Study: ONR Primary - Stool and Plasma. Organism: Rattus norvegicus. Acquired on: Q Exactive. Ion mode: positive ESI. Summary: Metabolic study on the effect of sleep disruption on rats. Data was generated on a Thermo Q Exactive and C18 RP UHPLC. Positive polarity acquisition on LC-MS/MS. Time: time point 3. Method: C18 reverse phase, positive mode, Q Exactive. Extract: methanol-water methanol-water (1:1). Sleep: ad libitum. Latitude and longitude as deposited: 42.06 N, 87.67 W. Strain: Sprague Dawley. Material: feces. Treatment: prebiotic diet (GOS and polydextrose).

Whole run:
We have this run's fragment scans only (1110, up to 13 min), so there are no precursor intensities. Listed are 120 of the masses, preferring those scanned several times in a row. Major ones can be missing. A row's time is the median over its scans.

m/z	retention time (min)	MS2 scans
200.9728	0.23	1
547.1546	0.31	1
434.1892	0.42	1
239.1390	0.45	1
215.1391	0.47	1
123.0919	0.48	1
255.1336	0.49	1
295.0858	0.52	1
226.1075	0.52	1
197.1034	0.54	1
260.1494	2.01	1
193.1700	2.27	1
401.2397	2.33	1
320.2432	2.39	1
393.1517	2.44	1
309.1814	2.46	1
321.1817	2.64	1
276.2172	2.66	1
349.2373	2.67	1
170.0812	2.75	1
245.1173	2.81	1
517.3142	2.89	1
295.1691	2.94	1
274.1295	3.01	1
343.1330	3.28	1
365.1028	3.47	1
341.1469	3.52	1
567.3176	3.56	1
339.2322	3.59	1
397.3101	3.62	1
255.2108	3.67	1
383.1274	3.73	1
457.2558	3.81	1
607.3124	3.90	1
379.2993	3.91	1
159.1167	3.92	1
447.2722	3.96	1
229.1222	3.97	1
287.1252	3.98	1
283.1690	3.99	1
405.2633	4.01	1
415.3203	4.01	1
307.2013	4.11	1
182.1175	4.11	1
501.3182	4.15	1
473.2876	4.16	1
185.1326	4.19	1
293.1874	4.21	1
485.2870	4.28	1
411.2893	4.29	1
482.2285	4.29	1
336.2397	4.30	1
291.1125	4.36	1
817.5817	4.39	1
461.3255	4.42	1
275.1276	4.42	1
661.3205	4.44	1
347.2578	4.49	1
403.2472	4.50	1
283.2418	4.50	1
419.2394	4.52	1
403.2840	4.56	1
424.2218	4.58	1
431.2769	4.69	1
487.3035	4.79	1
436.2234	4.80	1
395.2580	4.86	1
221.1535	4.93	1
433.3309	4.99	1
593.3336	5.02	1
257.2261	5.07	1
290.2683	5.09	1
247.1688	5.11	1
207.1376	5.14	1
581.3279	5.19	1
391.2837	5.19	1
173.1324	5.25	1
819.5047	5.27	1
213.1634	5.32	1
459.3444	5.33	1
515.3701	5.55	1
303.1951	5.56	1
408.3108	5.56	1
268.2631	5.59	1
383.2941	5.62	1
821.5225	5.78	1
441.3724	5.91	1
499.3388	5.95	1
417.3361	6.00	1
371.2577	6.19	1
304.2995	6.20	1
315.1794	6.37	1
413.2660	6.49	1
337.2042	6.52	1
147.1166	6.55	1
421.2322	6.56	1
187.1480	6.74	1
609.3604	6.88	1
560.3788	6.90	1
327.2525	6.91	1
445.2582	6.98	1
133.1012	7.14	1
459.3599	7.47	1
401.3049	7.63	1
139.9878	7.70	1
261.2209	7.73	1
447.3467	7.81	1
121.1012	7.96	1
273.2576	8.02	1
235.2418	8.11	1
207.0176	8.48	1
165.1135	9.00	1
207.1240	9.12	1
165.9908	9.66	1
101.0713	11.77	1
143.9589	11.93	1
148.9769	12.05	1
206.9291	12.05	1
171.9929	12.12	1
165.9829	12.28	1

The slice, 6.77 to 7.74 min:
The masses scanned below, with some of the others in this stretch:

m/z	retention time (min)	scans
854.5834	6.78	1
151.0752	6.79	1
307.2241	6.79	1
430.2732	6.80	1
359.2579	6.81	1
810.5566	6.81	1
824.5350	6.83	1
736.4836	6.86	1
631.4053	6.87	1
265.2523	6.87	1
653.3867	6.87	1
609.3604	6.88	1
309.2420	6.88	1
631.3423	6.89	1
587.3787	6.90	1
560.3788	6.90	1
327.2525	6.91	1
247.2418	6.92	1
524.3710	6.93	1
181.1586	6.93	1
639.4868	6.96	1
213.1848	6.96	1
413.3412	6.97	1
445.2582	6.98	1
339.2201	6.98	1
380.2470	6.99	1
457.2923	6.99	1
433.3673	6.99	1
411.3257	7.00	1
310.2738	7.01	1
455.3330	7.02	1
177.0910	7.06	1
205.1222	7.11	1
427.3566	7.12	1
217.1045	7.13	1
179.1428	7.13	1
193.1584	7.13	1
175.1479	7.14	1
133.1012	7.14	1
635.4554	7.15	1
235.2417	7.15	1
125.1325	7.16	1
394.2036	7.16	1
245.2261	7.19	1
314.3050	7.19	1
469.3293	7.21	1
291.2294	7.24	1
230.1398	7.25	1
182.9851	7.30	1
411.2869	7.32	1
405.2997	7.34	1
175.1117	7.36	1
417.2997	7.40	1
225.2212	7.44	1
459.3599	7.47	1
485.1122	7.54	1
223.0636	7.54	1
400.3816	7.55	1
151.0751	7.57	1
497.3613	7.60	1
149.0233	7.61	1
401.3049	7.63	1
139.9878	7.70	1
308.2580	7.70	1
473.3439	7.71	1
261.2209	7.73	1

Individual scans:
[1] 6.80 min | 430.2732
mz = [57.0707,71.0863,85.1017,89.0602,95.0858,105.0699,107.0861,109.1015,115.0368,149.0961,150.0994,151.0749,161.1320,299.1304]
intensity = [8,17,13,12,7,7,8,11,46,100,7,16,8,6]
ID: Fragments with one fitting formula: 149.0961 C10H13O+, 109.1015 C8H13+, 107.0861 C8H11+, 105.0699 C8H9+, 95.0858 C7H11+, 89.0602 C4H9O2+, 85.1017 C6H13+.

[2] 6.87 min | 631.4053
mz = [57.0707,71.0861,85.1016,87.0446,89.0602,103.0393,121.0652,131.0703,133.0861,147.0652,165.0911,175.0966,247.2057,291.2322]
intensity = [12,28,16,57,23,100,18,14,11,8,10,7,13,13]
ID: C33H59O11+; most likely C33H58O11 as [M+H]+. No structure assigned.
Annotated peaks: m/z 291.2322 C19H31O2+ | m/z 247.2057 C17H27O+ | m/z 175.0966 C8H15O4+ | m/z 165.0911 C10H13O2+ | m/z 147.0652 C6H11O4+ | m/z 133.0861 C6H13O3+ | m/z 131.0703 C6H11O3+ | m/z 121.0652 C8H9O+ | m/z 103.0393 C4H7O3+ | m/z 89.0602 C4H9O2+ | m/z 87.0446 C4H7O2+ | m/z 85.1016 C6H13+ | m/z 71.0861 C5H11+ | m/z 57.0707 C4H9+
Candidates for C33H58O11 [M+H]+, with the chance of each: CCCCCCCCCc1ccc(OCCOCCOCCOCCOCCOCCOCCOCCOCC(=O)O)cc1 (in silico) 0.20 | not listed 0.80

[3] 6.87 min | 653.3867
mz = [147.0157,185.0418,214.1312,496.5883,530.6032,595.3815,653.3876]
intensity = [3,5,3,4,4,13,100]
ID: Appears at about the same time as scan 2, and together they fit one molecule, C33H58O11, as [M+H]+ there and [M+Na]+ here. So this ion is probably C33H58NaO11+.
Annotated peaks: m/z 653.3876 precursor | m/z 595.3815 C31H56NaO9+ | m/z 185.0418 C6H10NaO5+

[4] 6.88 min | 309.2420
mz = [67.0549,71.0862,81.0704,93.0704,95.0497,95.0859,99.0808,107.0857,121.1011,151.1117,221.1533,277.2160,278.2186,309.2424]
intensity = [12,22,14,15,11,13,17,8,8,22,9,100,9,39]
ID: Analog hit: FA 18:3;O | [M+H]+ | delta +14.0157 | +CH2. Formula C19H32O3, [M+H]+. Likely change: one more CH2 (methylated form or homolog). Treat the relationship as a lead only.
Annotated peaks: m/z 309.2424 precursor | m/z 277.2160 C18H29O2+ | m/z 151.1117 C10H15O+ | m/z 107.0857 C8H11+ | m/z 99.0808 C6H11O+ | m/z 95.0859 C7H11+ | m/z 95.0497 C6H7O+ | m/z 93.0704 C7H9+ | m/z 81.0704 C6H9+ | m/z 71.0862 C5H11+ | m/z 67.0549 C5H7+

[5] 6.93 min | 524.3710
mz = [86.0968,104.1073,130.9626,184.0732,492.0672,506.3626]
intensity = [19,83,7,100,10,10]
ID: lysophosphatidylcholine; LPC 18:0; C26H54NO7P; [M+H]+.
Annotated peaks: m/z 506.3626 C26H53NO6P+ | m/z 184.0732 C5H15NO4P+ | m/z 104.1073 C5H14NO+ | m/z 86.0968 C5H12N+

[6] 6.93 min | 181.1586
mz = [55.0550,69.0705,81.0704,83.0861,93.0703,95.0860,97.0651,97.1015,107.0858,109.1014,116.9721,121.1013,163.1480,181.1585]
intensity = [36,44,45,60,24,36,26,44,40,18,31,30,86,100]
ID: Composition C12H21O+; not identified further.
Annotated peaks: m/z 181.1585 precursor | m/z 163.1480 C12H19+ | m/z 109.1014 C8H13+ | m/z 107.0858 C8H11+ | m/z 97.1015 C7H13+ | m/z 97.0651 C6H9O+ | m/z 95.0860 C7H11+ | m/z 93.0703 C7H9+ | m/z 83.0861 C6H11+ | m/z 81.0704 C6H9+ | m/z 69.0705 C5H9+ | m/z 55.0550 C4H7+

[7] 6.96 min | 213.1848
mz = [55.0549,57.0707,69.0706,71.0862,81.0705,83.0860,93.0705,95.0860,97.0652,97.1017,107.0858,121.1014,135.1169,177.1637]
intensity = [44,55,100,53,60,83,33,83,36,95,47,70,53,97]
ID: Composition C13H25O2+; not identified further.
Annotated peaks: m/z 177.1637 C13H21+ | m/z 135.1169 C10H15+ | m/z 107.0858 C8H11+ | m/z 97.1017 C7H13+ | m/z 97.0652 C6H9O+ | m/z 95.0860 C7H11+ | m/z 93.0705 C7H9+ | m/z 83.0860 C6H11+ | m/z 81.0705 C6H9+ | m/z 71.0862 C5H11+ | m/z 69.0706 C5H9+ | m/z 57.0707 C4H9+ | m/z 55.0549 C4H7+
Candidates, with the chance of each: 13-Hydroxytridecanoic acid, O=C(O)CCCCCCCCCCCCO as [M+H-H2O]+ 0.04 | delta-Tridecalactone, CCCCCCCCC1CCCC(=O)O1 as [M+H]+ 0.04 | 8-hydroxytridecanoic acid, CCCCCC(O)CCCCCCC(=O)O as [M+H-H2O]+ 0.03 | not listed 0.89

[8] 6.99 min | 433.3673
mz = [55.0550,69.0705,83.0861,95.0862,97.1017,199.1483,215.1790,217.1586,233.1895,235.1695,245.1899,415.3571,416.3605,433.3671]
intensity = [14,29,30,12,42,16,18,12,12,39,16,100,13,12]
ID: Best ion formula, uncertain: C28H49O3+.
Annotated peaks: m/z 433.3671 precursor | m/z 415.3571 C28H47O2+ | m/z 245.1899 C17H25O+ | m/z 235.1695 C15H23O2+ | m/z 233.1895 C16H25O+ | m/z 217.1586 C15H21O+ | m/z 215.1790 C16H23+ | m/z 199.1483 C15H19+ | m/z 97.1017 C7H13+ | m/z 95.0862 C7H11+ | m/z 83.0861 C6H11+ | m/z 69.0705 C5H9+ | m/z 55.0550 C4H7+

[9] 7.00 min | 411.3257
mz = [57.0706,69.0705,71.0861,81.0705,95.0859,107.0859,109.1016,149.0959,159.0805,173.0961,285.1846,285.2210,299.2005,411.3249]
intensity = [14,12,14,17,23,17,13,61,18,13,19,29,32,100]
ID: Composition C28H43O2+; not identified further.
Annotated peaks: m/z 411.3249 precursor | m/z 299.2005 C20H27O2+ | m/z 285.2210 C20H29O+ | m/z 285.1846 C19H25O2+ | m/z 173.0961 C12H13O+ | m/z 159.0805 C11H11O+ | m/z 149.0959 C10H13O+ | m/z 109.1016 C8H13+ | m/z 107.0859 C8H11+ | m/z 95.0859 C7H11+ | m/z 81.0705 C6H9+ | m/z 71.0861 C5H11+ | m/z 69.0705 C5H9+ | m/z 57.0706 C4H9+

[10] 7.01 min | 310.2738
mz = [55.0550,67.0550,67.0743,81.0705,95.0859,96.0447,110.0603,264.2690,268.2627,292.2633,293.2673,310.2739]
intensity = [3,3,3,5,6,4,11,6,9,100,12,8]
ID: Composition C19H36NO2+; not identified further.
Annotated peaks: m/z 310.2739 precursor | m/z 292.2633 C19H34NO+ | m/z 264.2690 C18H34N+ | m/z 110.0603 C6H8NO+ | m/z 95.0859 C7H11+ | m/z 81.0705 C6H9+

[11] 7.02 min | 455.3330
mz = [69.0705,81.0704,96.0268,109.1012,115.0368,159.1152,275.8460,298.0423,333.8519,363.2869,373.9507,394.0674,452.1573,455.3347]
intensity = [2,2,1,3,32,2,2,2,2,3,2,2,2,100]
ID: C24H48NaO6+; most likely C24H48O6 as [M+Na]+. No structure assigned.
Annotated peaks: m/z 455.3347 precursor | m/z 363.2869 C21H40NaO3+ | m/z 115.0368 C3H8NaO3+ | m/z 109.1012 C8H13+ | m/z 81.0704 C6H9+ | m/z 69.0705 C5H9+

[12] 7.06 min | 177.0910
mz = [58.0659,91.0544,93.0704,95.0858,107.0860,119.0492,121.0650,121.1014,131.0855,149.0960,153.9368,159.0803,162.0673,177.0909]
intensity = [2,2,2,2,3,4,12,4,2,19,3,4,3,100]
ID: Composition C11H13O2+; not identified further.
Annotated peaks: m/z 177.0909 precursor | m/z 162.0673 C10H10O2+• | m/z 159.0803 C11H11O+ | m/z 149.0960 C10H13O+ | m/z 131.0855 C10H11+ | m/z 121.0650 C8H9O+ | m/z 119.0492 C8H7O+ | m/z 107.0860 C8H11+ | m/z 95.0858 C7H11+ | m/z 93.0704 C7H9+ | m/z 91.0544 C7H7+

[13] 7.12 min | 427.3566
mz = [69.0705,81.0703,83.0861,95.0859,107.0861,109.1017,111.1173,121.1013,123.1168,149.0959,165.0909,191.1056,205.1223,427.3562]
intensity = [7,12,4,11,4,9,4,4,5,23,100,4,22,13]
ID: Composition C29H47O2+; not identified further.
Annotated peaks: m/z 427.3562 precursor | m/z 205.1223 C13H17O2+ | m/z 165.0909 C10H13O2+ | m/z 149.0959 C10H13O+ | m/z 123.1168 C9H15+ | m/z 111.1173 C8H15+ | m/z 109.1017 C8H13+ | m/z 95.0859 C7H11+ | m/z 83.0861 C6H11+ | m/z 81.0703 C6H9+ | m/z 69.0705 C5H9+

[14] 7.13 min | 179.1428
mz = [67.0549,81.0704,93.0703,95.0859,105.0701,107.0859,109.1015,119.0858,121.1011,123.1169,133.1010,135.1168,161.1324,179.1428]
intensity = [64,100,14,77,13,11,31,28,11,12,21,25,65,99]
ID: Composition C12H19O+; not identified further.
Annotated peaks: m/z 179.1428 precursor | m/z 161.1324 C12H17+ | m/z 135.1168 C10H15+ | m/z 133.1010 C10H13+ | m/z 123.1169 C9H15+ | m/z 119.0858 C9H11+ | m/z 109.1015 C8H13+ | m/z 107.0859 C8H11+ | m/z 105.0701 C8H9+ | m/z 95.0859 C7H11+ | m/z 93.0703 C7H9+ | m/z 81.0704 C6H9+ | m/z 67.0549 C5H7+

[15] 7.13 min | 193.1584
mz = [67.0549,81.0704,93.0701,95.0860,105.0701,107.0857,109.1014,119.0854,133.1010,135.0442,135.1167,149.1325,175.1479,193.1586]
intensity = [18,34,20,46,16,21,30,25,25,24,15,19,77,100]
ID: Composition C13H21O+; not identified further.
Annotated peaks: m/z 193.1586 precursor | m/z 175.1479 C13H19+ | m/z 149.1325 C11H17+ | m/z 135.1167 C10H15+ | m/z 133.1010 C10H13+ | m/z 119.0854 C9H11+ | m/z 109.1014 C8H13+ | m/z 107.0857 C8H11+ | m/z 105.0701 C8H9+ | m/z 95.0860 C7H11+ | m/z 93.0701 C7H9+ | m/z 81.0704 C6H9+ | m/z 67.0549 C5H7+

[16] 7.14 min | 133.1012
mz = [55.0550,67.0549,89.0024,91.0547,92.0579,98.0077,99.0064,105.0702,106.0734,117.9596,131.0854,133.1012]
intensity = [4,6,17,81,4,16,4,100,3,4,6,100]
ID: Composition C10H13+; not identified further.
Annotated peaks: m/z 133.1012 precursor | m/z 105.0702 C8H9+ | m/z 91.0547 C7H7+ | m/z 67.0549 C5H7+

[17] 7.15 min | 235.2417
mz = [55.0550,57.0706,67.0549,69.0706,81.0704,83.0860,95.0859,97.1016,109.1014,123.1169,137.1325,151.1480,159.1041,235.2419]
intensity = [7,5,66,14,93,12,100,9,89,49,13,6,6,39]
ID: Composition C17H31+; not identified further.
Annotated peaks: m/z 235.2419 precursor | m/z 151.1480 C11H19+ | m/z 137.1325 C10H17+ | m/z 123.1169 C9H15+ | m/z 109.1014 C8H13+ | m/z 97.1016 C7H13+ | m/z 95.0859 C7H11+ | m/z 83.0860 C6H11+ | m/z 81.0704 C6H9+ | m/z 69.0706 C5H9+ | m/z 67.0549 C5H7+ | m/z 57.0706 C4H9+ | m/z 55.0550 C4H7+
Candidates, with the chance of each: heptadeca-8,10-dien-7-ol, CCCCCCC=CC=CC(O)CCCCCC as [M+H-H2O]+ 0.12 | heptadeca-9,11-dien-8-ol, CCCCCC=CC=CC(O)CCCCCCC as [M+H-H2O]+ 0.12 | heptadeca-7,9-dien-6-ol, CCCCCCCC=CC=CC(O)CCCCC as [M+H-H2O]+ 0.12 | 3Z,6Z,9Z-Heptadecatriene, CCC=CCC=CCC=CCCCCCCC as [M+H]+ 0.08 | not listed 0.56

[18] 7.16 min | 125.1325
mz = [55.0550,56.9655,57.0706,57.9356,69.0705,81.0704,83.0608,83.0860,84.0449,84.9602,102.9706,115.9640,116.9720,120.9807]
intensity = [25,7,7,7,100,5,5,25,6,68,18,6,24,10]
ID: Composition C9H17+; not identified further.
Annotated peaks: m/z 83.0860 C6H11+ | m/z 81.0704 C6H9+ | m/z 69.0705 C5H9+ | m/z 57.0706 C4H9+ | m/z 55.0550 C4H7+

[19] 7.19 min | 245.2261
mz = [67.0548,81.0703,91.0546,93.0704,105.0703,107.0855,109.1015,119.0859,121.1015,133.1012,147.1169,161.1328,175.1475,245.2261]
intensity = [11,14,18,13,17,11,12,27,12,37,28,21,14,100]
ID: Composition C18H29+; not identified further.
Annotated peaks: m/z 245.2261 precursor | m/z 175.1475 C13H19+ | m/z 161.1328 C12H17+ | m/z 147.1169 C11H15+ | m/z 133.1012 C10H13+ | m/z 119.0859 C9H11+ | m/z 109.1015 C8H13+ | m/z 107.0855 C8H11+ | m/z 105.0703 C8H9+ | m/z 93.0704 C7H9+ | m/z 91.0546 C7H7+ | m/z 81.0703 C6H9+ | m/z 67.0548 C5H7+

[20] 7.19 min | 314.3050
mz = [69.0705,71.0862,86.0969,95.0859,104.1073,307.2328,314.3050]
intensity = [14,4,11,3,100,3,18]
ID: C19H40NO2+; most likely C19H39NO2 as [M+H]+. No structure assigned.
Annotated peaks: m/z 314.3050 precursor | m/z 104.1073 C5H14NO+ | m/z 86.0969 C5H12N+ | m/z 71.0862 C5H11+ | m/z 69.0705 C5H9+
Candidates for C19H39NO2 [M+H]+, with the chance of each: N-[(2R)-1-hydroxy-3-methylbutan-2-yl]tetradecanamide, CCCCCCCCCCCCCC(=O)NC(CO)C(C)C 0.16 | not listed 0.84

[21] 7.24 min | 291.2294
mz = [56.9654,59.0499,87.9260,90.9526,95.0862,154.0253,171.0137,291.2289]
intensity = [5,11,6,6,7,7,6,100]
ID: Composition C17H32NaO2+; not identified further. This ion alone may not settle the call.

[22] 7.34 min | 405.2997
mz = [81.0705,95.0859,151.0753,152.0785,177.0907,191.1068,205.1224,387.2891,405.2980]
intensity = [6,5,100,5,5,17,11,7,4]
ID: Composition C25H41O4+; not identified further.
Annotated peaks: m/z 405.2980 precursor | m/z 387.2891 C25H39O3+ | m/z 205.1224 C13H17O2+ | m/z 191.1068 C12H15O2+ | m/z 177.0907 C11H13O2+ | m/z 151.0753 C9H11O2+ | m/z 95.0859 C7H11+ | m/z 81.0705 C6H9+

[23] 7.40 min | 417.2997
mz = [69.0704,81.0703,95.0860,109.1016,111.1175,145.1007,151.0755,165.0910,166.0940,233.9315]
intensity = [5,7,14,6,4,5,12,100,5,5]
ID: C26H41O4+; most likely C26H40O4 as [M+H]+. No structure assigned.
Annotated peaks: m/z 165.0910 C10H13O2+ | m/z 151.0755 C9H11O2+ | m/z 145.1007 C11H13+ | m/z 111.1175 C8H15+ | m/z 109.1016 C8H13+ | m/z 95.0860 C7H11+ | m/z 81.0703 C6H9+ | m/z 69.0704 C5H9+

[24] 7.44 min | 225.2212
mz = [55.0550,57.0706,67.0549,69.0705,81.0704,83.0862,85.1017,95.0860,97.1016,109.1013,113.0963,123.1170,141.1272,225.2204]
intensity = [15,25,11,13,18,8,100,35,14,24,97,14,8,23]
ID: Composition C15H29O+; not identified further.
Annotated peaks: m/z 225.2204 precursor | m/z 141.1272 C9H17O+ | m/z 123.1170 C9H15+ | m/z 113.0963 C7H13O+ | m/z 109.1013 C8H13+ | m/z 97.1016 C7H13+ | m/z 95.0860 C7H11+ | m/z 85.1017 C6H13+ | m/z 83.0862 C6H11+ | m/z 81.0704 C6H9+ | m/z 69.0705 C5H9+ | m/z 67.0549 C5H7+ | m/z 57.0706 C4H9+ | m/z 55.0550 C4H7+

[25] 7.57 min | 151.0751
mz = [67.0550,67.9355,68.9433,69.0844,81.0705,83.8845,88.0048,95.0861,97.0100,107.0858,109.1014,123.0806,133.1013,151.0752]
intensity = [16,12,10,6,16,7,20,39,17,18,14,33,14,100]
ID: C9H11O2+; most likely C9H10O2 as [M+H]+. No structure assigned.
Annotated peaks: m/z 151.0752 precursor | m/z 123.0806 C8H11O+ | m/z 107.0858 C8H11+ | m/z 95.0861 C7H11+ | m/z 81.0705 C6H9+ | m/z 67.0550 C5H7+
Candidates for C9H10O2 [M+H]+, with the chance of each: 5-oxatricyclo[5.2.1.03,8]dec-1(9)-en-4-one, O=C1OCC2CC3=CC2C1C3 0.29 | 3-methyl-5,6-dihydro-4H-1-benzofuran-2-one, CC1=C2CCCC=C2OC1=O 0.10 | 3-methylidene-4,10-dioxatricyclo[5.2.1.02,6]dec-8-ene, C=C1OCC2C3C=CC(O3)C12 0.08 | not listed 0.53

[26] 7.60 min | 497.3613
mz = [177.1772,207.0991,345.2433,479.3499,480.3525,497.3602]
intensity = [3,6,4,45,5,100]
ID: C30H50NaO4+; most likely C30H50O4 as [M+Na]+. No structure assigned.
Annotated peaks: m/z 497.3602 precursor | m/z 479.3499 C30H48NaO3+ | m/z 345.2433 C22H33O3+ | m/z 207.0991 C10H16NaO3+
Candidates for C30H50O4 [M+Na]+, with the chance of each: Isoiridogermanal, CC(C)=CCCC(C)=CCC(O)C(C)=CCCC1(C)C(CCCO)C(=C(C)C=O)CCC1(C)O 0.08 | CC(C)=CCCC(C)=CC(O)CC(C)=CCCC1(C)C(CCCO)C(=C(C)C=O)CCC1(C)O 0.05 | not listed 0.87

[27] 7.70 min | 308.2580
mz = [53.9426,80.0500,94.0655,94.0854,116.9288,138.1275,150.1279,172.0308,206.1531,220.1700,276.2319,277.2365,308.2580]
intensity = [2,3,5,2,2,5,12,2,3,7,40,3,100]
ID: C19H34NO2+; most likely C19H33NO2 as [M+H]+. No structure assigned.
Annotated peaks: m/z 308.2580 precursor | m/z 276.2319 C18H30NO+ | m/z 220.1700 C14H22NO+ | m/z 150.1279 C10H16N+ | m/z 138.1275 C9H16N+ | m/z 94.0655 C6H8N+ | m/z 80.0500 C5H6N+
Candidates for C19H33NO2 [M+H]+, with the chance of each: methyl 9-(5-pentyl-1H-pyrrol-2-yl)nonanoate, CCCCCc1ccc(CCCCCCCCC(=O)OC)[nH]1 0.35 | CCCCCc1cc(CCCCCCCCC(=O)OC)c[nH]1 (in silico) 0.03 | not listed 0.62

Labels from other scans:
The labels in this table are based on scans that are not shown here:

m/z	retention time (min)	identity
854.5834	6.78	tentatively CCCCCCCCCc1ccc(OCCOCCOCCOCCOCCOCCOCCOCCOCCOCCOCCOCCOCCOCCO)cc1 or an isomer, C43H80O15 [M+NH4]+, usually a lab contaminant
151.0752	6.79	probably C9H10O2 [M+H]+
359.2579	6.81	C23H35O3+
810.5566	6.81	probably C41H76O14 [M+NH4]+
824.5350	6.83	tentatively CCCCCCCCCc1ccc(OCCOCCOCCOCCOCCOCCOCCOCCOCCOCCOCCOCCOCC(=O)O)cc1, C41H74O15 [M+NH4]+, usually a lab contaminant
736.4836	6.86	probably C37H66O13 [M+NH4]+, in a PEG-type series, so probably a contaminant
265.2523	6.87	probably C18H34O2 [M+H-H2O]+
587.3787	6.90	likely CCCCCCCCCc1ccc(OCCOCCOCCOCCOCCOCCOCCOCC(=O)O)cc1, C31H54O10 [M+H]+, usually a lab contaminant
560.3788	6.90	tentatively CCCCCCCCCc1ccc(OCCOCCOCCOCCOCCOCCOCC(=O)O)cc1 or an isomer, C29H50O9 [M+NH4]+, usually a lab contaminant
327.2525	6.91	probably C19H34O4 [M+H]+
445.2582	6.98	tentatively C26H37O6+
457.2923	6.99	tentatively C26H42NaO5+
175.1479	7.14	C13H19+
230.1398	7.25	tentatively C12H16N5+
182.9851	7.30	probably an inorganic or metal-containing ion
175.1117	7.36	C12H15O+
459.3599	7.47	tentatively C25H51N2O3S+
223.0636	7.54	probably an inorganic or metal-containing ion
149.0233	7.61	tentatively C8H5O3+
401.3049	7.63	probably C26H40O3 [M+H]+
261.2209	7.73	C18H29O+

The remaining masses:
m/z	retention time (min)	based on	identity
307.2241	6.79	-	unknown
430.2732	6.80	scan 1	unknown
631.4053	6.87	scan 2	probably C33H58O11 [M+H]+
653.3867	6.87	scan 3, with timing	probably [M+Na]+ of the molecule that gives 631.4053 (C33H58O11)
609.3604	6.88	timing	probably [M+Na]+ of the molecule that gives 587.3787 (C31H54O10), usually a lab contaminant
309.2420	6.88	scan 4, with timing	probably [M+H-H2O]+ of the molecule that gives 327.2525 (C19H34O4)
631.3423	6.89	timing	probably [M+2Na-H]+ of the molecule that gives 587.3787 (C31H54O10), usually a lab contaminant
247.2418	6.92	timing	probably [M+H-2H2O]+ of the molecule that gives 265.2523 (C18H34O2)
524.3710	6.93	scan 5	LPC 18:0, C26H54NO7P [M+H]+
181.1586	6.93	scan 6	C12H21O+
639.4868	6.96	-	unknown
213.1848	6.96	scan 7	C13H25O2+
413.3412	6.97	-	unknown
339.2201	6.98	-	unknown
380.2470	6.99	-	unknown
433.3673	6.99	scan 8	tentatively C28H49O3+
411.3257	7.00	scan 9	C28H43O2+
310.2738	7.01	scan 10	C19H36NO2+
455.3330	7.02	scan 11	probably C24H48O6 [M+Na]+
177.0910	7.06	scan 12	C11H13O2+
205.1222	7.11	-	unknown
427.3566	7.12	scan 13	C29H47O2+
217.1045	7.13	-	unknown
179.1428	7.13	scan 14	C12H19O+
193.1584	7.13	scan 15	C13H21O+
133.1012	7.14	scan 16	C10H13+
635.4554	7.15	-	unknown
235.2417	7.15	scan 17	C17H31+
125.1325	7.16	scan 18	C9H17+
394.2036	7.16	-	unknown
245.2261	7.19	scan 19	C18H29+
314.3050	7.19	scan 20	probably C19H39NO2 [M+H]+
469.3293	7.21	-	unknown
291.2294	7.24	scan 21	probably C17H32NaO2+
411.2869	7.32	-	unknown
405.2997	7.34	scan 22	C25H41O4+
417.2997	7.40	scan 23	probably C26H40O4 [M+H]+
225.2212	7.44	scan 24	C15H29O+
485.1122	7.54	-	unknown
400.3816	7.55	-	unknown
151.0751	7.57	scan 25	probably C9H10O2 [M+H]+
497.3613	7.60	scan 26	probably C30H50O4 [M+Na]+
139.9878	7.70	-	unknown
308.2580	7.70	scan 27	probably C19H33NO2 [M+H]+
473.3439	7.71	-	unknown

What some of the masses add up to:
- At 6.87 min, 2 masses probably come from one molecule, C33H58O11: 631.4053 [M+H]+ and 653.3867 [M+Na]+.
- At 6.87 min, 2 masses probably come from one molecule, C18H34O2: 265.2523 [M+H-H2O]+ and 247.2418 [M+H-2H2O]+.
- At 6.90 min, 3 masses probably come from one molecule, likely CCCCCCCCCc1ccc(OCCOCCOCCOCCOCCOCCOCCOCC(=O)O)cc1 (C31H54O10), usually a lab contaminant: 587.3787 [M+H]+, 609.3604 [M+Na]+ and 631.3423 [M+2Na-H]+.
- At 6.91 min, 2 masses probably come from one molecule, C19H34O4: 327.2525 [M+H]+ and 309.2420 [M+H-H2O]+.